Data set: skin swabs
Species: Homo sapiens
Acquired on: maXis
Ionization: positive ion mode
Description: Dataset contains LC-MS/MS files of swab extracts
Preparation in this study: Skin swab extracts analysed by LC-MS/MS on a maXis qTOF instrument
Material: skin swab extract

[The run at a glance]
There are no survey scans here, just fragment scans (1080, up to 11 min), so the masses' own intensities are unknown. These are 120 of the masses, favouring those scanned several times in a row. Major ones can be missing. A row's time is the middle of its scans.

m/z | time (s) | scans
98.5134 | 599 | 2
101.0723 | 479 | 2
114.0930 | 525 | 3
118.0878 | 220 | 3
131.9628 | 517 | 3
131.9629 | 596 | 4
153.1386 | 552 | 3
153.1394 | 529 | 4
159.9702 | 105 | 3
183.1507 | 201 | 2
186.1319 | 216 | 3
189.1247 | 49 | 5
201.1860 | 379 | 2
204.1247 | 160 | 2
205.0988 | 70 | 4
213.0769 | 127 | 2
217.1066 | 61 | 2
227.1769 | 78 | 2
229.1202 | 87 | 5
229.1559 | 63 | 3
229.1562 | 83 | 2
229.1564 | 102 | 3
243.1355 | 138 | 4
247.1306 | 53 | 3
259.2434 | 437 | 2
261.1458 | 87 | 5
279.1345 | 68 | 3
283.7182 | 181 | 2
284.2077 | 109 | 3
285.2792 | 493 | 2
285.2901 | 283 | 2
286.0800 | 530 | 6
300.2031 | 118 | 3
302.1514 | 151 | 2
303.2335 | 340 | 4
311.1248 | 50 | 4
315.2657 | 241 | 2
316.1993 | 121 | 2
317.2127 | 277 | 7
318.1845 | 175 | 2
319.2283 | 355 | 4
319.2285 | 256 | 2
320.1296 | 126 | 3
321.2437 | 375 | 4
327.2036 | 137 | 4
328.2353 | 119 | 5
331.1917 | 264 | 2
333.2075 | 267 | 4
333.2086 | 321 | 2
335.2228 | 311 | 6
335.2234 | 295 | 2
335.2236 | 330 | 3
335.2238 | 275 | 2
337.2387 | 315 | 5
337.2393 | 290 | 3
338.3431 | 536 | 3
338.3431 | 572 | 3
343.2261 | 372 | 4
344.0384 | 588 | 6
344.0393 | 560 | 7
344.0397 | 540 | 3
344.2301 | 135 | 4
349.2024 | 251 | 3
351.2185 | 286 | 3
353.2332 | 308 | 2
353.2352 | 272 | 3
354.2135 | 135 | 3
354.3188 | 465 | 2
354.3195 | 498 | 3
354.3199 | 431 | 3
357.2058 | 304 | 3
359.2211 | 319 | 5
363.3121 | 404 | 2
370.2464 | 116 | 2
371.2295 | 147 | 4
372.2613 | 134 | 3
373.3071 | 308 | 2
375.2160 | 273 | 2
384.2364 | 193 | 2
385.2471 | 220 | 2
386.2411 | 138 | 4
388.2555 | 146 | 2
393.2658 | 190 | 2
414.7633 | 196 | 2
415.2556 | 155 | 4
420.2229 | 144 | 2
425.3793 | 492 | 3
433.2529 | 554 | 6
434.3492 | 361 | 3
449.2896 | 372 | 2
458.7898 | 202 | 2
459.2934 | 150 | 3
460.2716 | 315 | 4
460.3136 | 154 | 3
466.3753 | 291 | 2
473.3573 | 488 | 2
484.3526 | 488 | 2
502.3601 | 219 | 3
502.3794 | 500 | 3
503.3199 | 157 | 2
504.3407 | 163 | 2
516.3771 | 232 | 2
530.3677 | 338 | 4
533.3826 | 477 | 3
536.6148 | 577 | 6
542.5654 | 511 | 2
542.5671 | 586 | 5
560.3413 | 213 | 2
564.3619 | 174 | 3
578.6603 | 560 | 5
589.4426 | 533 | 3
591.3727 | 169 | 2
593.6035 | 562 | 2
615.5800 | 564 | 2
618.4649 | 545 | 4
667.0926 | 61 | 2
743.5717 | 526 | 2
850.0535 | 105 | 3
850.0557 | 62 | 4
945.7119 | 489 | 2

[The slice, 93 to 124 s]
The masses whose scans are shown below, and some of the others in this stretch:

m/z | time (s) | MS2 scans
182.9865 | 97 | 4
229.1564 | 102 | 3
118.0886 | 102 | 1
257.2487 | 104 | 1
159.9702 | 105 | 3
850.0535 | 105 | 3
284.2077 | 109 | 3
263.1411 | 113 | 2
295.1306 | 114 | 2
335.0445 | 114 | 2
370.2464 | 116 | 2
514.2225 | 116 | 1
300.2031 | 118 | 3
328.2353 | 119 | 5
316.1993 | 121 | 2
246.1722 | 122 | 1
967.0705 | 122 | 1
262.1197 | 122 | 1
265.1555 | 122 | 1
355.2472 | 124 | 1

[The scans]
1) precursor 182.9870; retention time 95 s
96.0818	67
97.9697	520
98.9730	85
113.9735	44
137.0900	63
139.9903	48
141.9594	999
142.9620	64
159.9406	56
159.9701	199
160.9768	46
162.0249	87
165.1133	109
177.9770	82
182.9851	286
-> Reads as iron adduct ion (FeC5H7N2O2+).

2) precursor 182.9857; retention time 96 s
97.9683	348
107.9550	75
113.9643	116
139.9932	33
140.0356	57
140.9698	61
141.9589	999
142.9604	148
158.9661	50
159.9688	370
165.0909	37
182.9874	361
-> Reads as inorganic or metal-containing ion.

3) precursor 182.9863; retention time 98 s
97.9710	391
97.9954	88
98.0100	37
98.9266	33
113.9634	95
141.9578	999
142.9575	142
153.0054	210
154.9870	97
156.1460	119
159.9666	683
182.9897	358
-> Reads as inorganic or metal-containing ion.

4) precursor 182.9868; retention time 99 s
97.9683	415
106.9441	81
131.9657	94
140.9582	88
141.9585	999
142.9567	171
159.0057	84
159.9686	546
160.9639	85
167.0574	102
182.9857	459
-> Reads as inorganic or metal-containing ion.

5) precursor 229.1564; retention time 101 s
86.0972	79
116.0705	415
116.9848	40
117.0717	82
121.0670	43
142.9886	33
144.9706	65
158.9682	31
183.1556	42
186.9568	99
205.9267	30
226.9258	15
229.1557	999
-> C11H21N2O3+; most likely C11H20N2O3 as [M+H]+. No structure assigned. Class: Carboxylic acids and derivatives. This scan alone may not settle the call.
Assigned peaks:
  86.0972: C5H12N+
  116.0705: C5H10NO2+
  229.1557: precursor
Candidates for C11H20N2O3 [M+H]+, with the chance of each:
  H-Ile-Pro-OH, CCC(C)C(N)C(=O)N1CCCC1C(=O)O: 0.16
  Leucylproline, CC(C)CC(N)C(=O)N1CCCC1C(=O)O: 0.11
  other: 0.73

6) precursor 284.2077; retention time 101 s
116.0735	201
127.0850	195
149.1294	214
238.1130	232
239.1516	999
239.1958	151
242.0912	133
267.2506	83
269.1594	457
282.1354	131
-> Tentative composition C12H30NO6+. This scan alone may not settle the call. Some main peaks are unassigned, so the spectrum may be mixed.

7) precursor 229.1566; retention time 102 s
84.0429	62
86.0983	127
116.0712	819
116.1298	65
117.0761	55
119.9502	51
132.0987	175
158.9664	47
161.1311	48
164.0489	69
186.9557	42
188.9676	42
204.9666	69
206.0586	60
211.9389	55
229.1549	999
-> C11H21N2O3+; most likely C11H20N2O3 as [M+H]+. No structure assigned. Class: Carboxylic acids and derivatives. This scan alone may not settle the call.
Assigned peaks:
  84.0429: C4H6NO+
  116.0712: C5H10NO2+
  229.1549: precursor
Candidates for C11H20N2O3 [M+H]+, with the chance of each:
  H-Ile-Pro-OH, CCC(C)C(N)C(=O)N1CCCC1C(=O)O: 0.17
  Leucylproline, CC(C)CC(N)C(=O)N1CCCC1C(=O)O: 0.13
  other: 0.70

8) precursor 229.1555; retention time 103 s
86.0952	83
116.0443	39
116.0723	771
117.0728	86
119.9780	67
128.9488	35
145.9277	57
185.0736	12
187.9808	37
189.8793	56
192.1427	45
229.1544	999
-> C11H21N2O3+; most likely C11H20N2O3 as [M+H]+. No structure assigned. Class: Carboxylic acids and derivatives. This scan alone may not settle the call.
Assigned peaks:
  86.0952: C5H12N+
  116.0723: C5H10NO2+
  229.1544: precursor
Candidates for C11H20N2O3 [M+H]+, with the chance of each:
  H-Ile-Pro-OH, CCC(C)C(N)C(=O)N1CCCC1C(=O)O: 0.17
  Leucylproline, CC(C)CC(N)C(=O)N1CCCC1C(=O)O: 0.13
  other: 0.70

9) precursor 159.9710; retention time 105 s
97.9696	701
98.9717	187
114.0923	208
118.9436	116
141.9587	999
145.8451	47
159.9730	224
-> Tentative composition C4H2NO4S+. This scan alone may not settle the call.
Assigned peaks:
  97.9696: C3NOS+
  141.9587: C4NO3S+

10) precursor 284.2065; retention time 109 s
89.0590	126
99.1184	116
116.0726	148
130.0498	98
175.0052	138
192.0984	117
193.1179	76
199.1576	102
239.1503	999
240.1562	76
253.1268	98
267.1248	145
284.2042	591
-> C12H30NO6+; most likely C12H26O6 as [M+NH4]+. No structure assigned. Class: Organooxygen compounds. This scan alone may not settle the call.
Assigned peaks:
  89.0590: C4H9O2+
  99.1184: C7H15+
  239.1503: C10H23O6+
  284.2042: precursor
Candidates for C12H26O6 [M+NH4]+, with the chance of each:
  3,6,9,12,15-Pentaoxaheptadecan-1-ol, CCOCCOCCOCCOCCOCCO: 0.49
  other: 0.51

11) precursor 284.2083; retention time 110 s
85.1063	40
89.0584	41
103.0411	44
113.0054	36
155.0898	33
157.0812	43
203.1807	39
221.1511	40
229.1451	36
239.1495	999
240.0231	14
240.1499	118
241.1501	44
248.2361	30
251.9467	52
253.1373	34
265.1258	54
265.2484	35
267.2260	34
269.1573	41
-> C12H30NO6+; most likely C12H26O6 as [M+NH4]+. No structure assigned. Class: Organooxygen compounds. This scan alone may not settle the call.
Assigned peaks:
  89.0584: C4H9O2+
  239.1495: C10H23O6+
Candidates for C12H26O6 [M+NH4]+, with the chance of each:
  3,6,9,12,15-Pentaoxaheptadecan-1-ol, CCOCCOCCOCCOCCOCCO: 0.44
  other: 0.56

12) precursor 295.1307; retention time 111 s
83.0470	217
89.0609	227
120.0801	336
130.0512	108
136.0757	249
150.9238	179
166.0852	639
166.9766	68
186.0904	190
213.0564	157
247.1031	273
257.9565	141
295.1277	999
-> Tentatively Glutamylphenylalanine, NC(CCC(=O)NC(Cc1ccccc1)C(=O)O)C(=O)O (C14H18N2O5, [M+H]+). Class: Carboxylic acids and derivatives.
Assigned peaks:
  89.0609: C4H9O2+
  120.0801: C8H10N+
  130.0512: C5H8NO3+
  136.0757: C8H10NO+
  166.0852: C9H12NO2+
  186.0904: C12H12NO+
  213.0564: C13H9O3+
  295.1277: precursor
Candidates for C14H18N2O5 [M+H]+, with the chance of each:
  Glutamylphenylalanine, NC(CCC(=O)NC(Cc1ccccc1)C(=O)O)C(=O)O: 0.56
  other: 0.44

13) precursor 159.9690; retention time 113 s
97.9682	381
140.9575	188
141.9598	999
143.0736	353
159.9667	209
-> Tentative composition C4H2NO4S+. This scan alone may not settle the call.
Assigned peaks:
  97.9682: C3NOS+
  141.9598: C4NO3S+

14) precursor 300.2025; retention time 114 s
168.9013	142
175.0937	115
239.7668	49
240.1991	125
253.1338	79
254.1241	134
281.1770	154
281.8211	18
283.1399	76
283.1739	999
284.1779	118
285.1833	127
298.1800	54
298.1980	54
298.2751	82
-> Likely Hexaethylene glycol, OCCOCCOCCOCCOCCOCCO (C12H26O7, [M+NH4]+). Class: Organooxygen compounds. This scan alone may not settle the call.
Assigned peaks:
  283.1739: C12H27O7+
Candidates for C12H26O7 [M+NH4]+, with the chance of each:
  Hexaethylene glycol, OCCOCCOCCOCCOCCOCCO: 0.82
  other: 0.18

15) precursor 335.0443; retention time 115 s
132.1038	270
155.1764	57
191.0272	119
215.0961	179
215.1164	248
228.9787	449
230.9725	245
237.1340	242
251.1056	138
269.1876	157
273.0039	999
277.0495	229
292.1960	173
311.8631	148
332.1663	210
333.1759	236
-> Likely 3,5-bis(2-hydroxyethoxycarbonyl)benzenesulfonic acid, O=C(OCCO)c1cc(C(=O)OCCO)cc(S(=O)(=O)O)c1 (C12H14O9S, [M+H]+).

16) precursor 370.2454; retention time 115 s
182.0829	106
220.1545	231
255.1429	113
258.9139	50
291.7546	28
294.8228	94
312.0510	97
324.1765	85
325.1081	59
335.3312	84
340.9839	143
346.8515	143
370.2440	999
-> Tentative composition C16H36NO8+. This scan alone may not settle the call.

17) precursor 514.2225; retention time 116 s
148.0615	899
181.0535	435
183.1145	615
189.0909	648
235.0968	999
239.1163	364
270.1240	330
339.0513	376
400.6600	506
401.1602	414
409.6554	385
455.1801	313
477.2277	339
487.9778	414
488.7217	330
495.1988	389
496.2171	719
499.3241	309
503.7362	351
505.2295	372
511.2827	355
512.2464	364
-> Ranked ion formulas (unconfirmed): C31H32NO6+ 0.09. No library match.

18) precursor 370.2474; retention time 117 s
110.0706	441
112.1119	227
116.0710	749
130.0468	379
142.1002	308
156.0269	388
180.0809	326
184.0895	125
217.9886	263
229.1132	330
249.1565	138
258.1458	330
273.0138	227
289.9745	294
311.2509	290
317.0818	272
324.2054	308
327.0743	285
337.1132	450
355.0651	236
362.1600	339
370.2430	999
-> Tentative composition C16H36NO8+. This scan alone may not settle the call.

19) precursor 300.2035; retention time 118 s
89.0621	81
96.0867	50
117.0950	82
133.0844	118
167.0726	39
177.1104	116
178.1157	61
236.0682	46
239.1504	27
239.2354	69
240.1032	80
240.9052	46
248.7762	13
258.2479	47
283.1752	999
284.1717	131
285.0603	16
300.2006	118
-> Tentative composition C12H30NO7+. Another ion of the same compound would help confirm this.
Assigned peaks:
  133.0844: C6H13O3+
  283.1752: C12H27O7+
  284.1717: C11H26NO7+
  300.2006: precursor

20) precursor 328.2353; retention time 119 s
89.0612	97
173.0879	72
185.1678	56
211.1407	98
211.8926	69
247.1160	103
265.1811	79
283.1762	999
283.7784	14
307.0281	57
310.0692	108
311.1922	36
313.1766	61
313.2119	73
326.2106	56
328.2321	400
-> Tentative composition C14H34NO7+. This scan alone may not settle the call.
Assigned peaks:
  89.0612: C4H9O2+
  283.1762: C12H27O7+
  328.2321: precursor
Candidates for C14H30O7 [M+NH4]+, with the chance of each:
  CCOCCOCCOCCOCCOCCOCCO: 0.33
  other: 0.67

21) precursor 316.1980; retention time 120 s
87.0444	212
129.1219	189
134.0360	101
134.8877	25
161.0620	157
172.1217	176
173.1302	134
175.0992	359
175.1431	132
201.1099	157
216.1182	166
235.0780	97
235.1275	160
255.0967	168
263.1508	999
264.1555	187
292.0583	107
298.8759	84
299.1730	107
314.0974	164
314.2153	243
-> Precursor loses NH3 to 299.1730. Low-mass fragments fit 87.0444 C4H7O2+. Ranked ion formulas (unconfirmed): C18H26N3O2+ 0.39. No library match.

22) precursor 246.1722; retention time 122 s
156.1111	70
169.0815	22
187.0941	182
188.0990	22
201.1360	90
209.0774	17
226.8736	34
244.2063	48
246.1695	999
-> Tentative composition C12H24NO4+. This scan alone may not settle the call.
Assigned peaks:
  187.0941: C9H15O4+
  246.1695: precursor

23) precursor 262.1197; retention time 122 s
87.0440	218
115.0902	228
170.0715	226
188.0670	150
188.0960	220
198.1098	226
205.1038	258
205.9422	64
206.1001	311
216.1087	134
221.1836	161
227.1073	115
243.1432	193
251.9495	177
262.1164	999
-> Tentative composition C13H16N3O3+. This scan alone may not settle the call.

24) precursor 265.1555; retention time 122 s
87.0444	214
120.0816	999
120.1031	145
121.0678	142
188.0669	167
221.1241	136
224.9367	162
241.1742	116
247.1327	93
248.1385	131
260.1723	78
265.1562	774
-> [M+H]+ of C14H20N2O3; probably Phenylalanylvaline, CC(C)C(NC(=O)C(N)Cc1ccccc1)C(=O)O or a near isomer. Class: Carboxylic acids and derivatives. This scan alone may not settle the call.
Assigned peaks:
  87.0444: C4H7O2+
  120.0816: C8H10N+
  120.1031: C5H14NO2+
  265.1562: precursor

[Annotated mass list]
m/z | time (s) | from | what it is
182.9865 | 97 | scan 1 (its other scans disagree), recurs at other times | probably an iron adduct ion (perhaps background, or a peak's tail)
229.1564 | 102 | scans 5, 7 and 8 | probably C11H20N2O3 [M+H]+
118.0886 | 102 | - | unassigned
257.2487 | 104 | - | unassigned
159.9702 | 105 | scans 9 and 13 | tentatively C4H2NO4S+
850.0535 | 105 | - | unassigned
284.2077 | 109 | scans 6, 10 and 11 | probably C12H26O6 [M+NH4]+, in a PEG-type series, so probably a contaminant
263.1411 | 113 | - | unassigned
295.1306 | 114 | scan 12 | tentatively Glutamylphenylalanine, C14H18N2O5 [M+H]+
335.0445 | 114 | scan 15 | likely 3,5-bis(2-hydroxyethoxycarbonyl)benzenesulfonic acid, C12H14O9S [M+H]+
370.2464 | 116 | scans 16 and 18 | tentatively C16H36NO8+
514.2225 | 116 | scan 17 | unassigned
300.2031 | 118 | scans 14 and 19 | likely Hexaethylene glycol, C12H26O7 [M+NH4]+, usually a lab contaminant
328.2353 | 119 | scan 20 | tentatively C14H34NO7+, in a PEG-type series, so probably a contaminant
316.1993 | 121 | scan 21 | unassigned
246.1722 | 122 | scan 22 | tentatively C12H24NO4+
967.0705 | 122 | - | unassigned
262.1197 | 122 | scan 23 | tentatively C13H16N3O3+
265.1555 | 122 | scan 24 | likely Phenylalanylvaline or an isomer, C14H20N2O3 [M+H]+
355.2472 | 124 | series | likely an ethoxylated polymer, one of a series 44.026 Da apart in neutral mass